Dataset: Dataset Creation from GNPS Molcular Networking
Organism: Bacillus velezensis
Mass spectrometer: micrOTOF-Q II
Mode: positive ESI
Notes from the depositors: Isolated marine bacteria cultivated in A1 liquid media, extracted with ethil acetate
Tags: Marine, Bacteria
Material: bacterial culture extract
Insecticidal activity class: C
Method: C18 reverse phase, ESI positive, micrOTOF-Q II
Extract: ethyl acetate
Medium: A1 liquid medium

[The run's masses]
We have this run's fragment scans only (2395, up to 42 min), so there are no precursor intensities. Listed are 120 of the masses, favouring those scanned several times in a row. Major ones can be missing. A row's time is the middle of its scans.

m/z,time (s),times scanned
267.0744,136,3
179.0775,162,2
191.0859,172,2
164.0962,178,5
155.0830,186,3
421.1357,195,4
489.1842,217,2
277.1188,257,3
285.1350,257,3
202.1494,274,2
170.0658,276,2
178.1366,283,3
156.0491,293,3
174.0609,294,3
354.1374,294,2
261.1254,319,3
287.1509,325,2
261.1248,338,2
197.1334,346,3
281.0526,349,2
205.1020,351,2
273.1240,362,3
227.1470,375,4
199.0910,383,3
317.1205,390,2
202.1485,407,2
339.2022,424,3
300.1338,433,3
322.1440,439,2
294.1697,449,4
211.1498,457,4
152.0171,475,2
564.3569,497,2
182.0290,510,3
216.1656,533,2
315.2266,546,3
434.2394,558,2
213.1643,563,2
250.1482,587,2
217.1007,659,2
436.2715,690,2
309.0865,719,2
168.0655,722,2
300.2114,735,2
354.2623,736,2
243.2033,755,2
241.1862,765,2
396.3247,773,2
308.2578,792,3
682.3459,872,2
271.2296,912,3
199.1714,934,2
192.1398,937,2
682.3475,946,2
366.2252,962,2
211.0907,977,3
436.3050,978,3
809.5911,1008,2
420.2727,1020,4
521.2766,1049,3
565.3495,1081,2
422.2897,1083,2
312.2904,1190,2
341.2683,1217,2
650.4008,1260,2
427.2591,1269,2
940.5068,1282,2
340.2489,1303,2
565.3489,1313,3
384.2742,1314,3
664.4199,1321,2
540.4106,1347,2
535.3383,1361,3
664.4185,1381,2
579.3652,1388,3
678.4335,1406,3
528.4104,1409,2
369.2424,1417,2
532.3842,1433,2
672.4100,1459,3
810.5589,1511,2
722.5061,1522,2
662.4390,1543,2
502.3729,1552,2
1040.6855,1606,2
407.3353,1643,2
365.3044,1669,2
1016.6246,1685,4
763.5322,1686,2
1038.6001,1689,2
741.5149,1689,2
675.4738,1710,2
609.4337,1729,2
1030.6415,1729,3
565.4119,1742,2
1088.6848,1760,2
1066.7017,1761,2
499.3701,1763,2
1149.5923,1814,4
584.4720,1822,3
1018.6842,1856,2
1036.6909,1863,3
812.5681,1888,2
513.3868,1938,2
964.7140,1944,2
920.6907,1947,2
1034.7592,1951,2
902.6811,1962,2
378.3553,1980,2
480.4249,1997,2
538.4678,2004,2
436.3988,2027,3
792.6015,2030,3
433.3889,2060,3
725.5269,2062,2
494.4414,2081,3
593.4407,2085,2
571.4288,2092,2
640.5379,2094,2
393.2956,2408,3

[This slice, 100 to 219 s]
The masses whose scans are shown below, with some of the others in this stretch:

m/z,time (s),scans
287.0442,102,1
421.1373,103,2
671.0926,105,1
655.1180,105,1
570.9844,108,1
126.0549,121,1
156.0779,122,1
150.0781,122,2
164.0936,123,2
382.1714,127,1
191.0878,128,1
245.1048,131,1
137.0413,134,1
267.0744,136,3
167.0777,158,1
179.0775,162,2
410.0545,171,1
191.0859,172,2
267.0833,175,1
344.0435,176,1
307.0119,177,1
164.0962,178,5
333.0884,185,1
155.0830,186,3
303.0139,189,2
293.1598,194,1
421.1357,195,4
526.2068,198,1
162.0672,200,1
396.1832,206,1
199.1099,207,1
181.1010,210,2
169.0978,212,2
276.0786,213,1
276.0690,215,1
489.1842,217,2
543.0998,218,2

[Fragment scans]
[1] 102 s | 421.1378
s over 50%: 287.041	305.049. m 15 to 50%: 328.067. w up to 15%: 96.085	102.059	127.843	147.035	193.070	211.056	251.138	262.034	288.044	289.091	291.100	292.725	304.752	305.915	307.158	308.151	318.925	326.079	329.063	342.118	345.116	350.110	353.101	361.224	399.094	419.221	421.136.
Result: Likely metal adduct ion. Estimated probability 0.61.

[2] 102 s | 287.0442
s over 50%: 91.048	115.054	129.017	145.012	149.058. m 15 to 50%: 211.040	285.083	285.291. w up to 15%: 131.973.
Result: Ranked ion formulas (unconfirmed): C9H11N4O5S+, score 0.65. If right, neutral C9H10N4O5S, [M+H]+.

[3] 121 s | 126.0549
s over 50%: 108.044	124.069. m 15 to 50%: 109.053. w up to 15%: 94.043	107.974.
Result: Ion C6H8NO2+, likely [M+H]+ of C6H7NO2; structure open. Estimated probability 0.90.

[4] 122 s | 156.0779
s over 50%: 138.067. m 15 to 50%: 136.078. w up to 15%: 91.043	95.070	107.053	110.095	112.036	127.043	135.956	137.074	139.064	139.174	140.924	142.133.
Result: Ranked ion formulas (unconfirmed): C6H10N3O2+, score 0.15; C4H15NO3P+, score 0.11. Neutral losses: H2O to 138.067.

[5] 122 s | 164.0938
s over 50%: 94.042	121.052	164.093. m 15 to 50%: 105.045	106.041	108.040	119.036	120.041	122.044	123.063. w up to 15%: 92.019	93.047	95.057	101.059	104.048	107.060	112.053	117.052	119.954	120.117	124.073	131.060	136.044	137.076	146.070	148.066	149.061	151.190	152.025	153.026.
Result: Assigned ions: 119.036 C5H3N4+, 107.060 C6H7N2+, 106.041 C5H4N3+, 105.045 C6H5N2+. Best ion formula, uncertain: C7H10N5+. Some main peaks are unassigned, so the spectrum may be mixed.

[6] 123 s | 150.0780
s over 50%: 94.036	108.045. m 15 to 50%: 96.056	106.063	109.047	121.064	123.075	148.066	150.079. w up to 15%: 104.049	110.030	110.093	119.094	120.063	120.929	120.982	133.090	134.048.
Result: Best ion formula, uncertain: C6H8N5+. Some main peaks are unassigned, so the spectrum may be mixed.

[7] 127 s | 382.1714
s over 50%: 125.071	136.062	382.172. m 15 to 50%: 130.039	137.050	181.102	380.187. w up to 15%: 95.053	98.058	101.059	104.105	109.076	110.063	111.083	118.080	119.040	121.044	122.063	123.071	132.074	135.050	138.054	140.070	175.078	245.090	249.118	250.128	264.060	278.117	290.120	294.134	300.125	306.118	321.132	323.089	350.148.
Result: Neutral losses: C5H8O4 to 250.128. Fragments with one fitting formula: 109.076 C6H9N2+.

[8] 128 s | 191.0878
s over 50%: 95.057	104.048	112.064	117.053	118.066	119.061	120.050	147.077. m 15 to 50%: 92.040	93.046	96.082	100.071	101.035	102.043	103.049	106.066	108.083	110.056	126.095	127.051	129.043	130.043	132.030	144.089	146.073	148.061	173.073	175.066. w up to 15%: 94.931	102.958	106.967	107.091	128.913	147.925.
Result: Fragments with one fitting formula: 117.053 C5H9O3+, 96.082 C6H10N+.

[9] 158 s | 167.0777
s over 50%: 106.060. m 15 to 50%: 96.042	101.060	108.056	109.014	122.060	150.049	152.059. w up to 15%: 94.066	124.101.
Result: Neutral losses: NH3 to 150.049. Fragments with one fitting formula: 94.066 C6H8N+.

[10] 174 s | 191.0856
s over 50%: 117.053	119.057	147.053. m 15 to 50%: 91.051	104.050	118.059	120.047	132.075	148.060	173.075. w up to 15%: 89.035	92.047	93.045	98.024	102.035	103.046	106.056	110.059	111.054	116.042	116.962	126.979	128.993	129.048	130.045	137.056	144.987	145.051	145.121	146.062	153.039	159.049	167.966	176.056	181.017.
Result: Neutral losses: H2O to 173.075.

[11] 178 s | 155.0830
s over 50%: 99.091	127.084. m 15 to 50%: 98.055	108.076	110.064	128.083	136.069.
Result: [M+H]+ of C7H10N2O2; probably Cyclo-prolylglycine, O=C1NCC(=O)N2CCCC12 or a near isomer. This scan alone may not settle the call. Estimated probability 0.72.

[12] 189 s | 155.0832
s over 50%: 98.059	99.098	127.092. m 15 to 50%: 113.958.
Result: The ion is C7H11N2O2+. This scan alone may not settle the call.

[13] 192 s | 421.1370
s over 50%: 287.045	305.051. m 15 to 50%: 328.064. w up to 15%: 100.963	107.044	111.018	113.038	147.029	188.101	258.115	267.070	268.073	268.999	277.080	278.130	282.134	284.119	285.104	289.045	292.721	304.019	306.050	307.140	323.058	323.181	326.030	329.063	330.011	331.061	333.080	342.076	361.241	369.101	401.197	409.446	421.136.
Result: Likely metal adduct ion. Estimated probability 0.61.

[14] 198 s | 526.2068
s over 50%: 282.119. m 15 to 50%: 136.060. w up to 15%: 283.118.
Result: Ranked ion formulas (unconfirmed): C28H32NO9+, score 0.25.

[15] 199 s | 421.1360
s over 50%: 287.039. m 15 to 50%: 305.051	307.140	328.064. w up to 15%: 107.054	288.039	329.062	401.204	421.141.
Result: Likely metal adduct ion. Estimated probability 0.61.

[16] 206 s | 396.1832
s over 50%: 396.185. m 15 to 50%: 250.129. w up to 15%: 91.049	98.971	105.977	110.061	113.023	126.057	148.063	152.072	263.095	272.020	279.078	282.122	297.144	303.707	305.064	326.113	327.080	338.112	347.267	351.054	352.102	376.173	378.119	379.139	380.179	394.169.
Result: Neutral losses: HF to 376.173. Fragments with one fitting formula: 110.061 C6H8NO+.

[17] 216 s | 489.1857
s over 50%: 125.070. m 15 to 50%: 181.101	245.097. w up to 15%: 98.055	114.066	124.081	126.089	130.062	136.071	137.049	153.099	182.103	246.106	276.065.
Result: Peaks explained: 125.070 C6H9N2O+, 114.066 C4H8N3O+. Best ion formula, uncertain: C20H33N4O6S2+. Estimated probability 0.81.

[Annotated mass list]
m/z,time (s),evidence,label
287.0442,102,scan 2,no label
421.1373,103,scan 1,probably a metal adduct ion
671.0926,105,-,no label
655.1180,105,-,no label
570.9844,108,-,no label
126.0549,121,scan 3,probably C6H7NO2 [M+H]+
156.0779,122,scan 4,no label
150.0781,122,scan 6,tentatively C6H8N5+ (the spectrum may be mixed)
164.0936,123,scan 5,tentatively C7H10N5+ (the spectrum may be mixed)
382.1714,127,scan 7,no label
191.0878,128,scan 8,no label
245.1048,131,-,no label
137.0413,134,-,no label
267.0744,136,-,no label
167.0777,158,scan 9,no label
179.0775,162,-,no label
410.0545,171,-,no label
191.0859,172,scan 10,no label
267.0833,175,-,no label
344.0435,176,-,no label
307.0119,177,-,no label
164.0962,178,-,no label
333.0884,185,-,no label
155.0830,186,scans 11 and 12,"likely Cyclo-prolylglycine or an isomer, C7H10N2O2 [M+H]+"
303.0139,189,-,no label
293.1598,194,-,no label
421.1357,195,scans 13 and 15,probably a metal adduct ion
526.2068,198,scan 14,no label
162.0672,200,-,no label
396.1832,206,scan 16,no label
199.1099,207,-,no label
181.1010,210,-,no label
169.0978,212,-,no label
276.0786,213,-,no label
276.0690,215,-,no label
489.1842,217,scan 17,tentatively C20H33N4O6S2+
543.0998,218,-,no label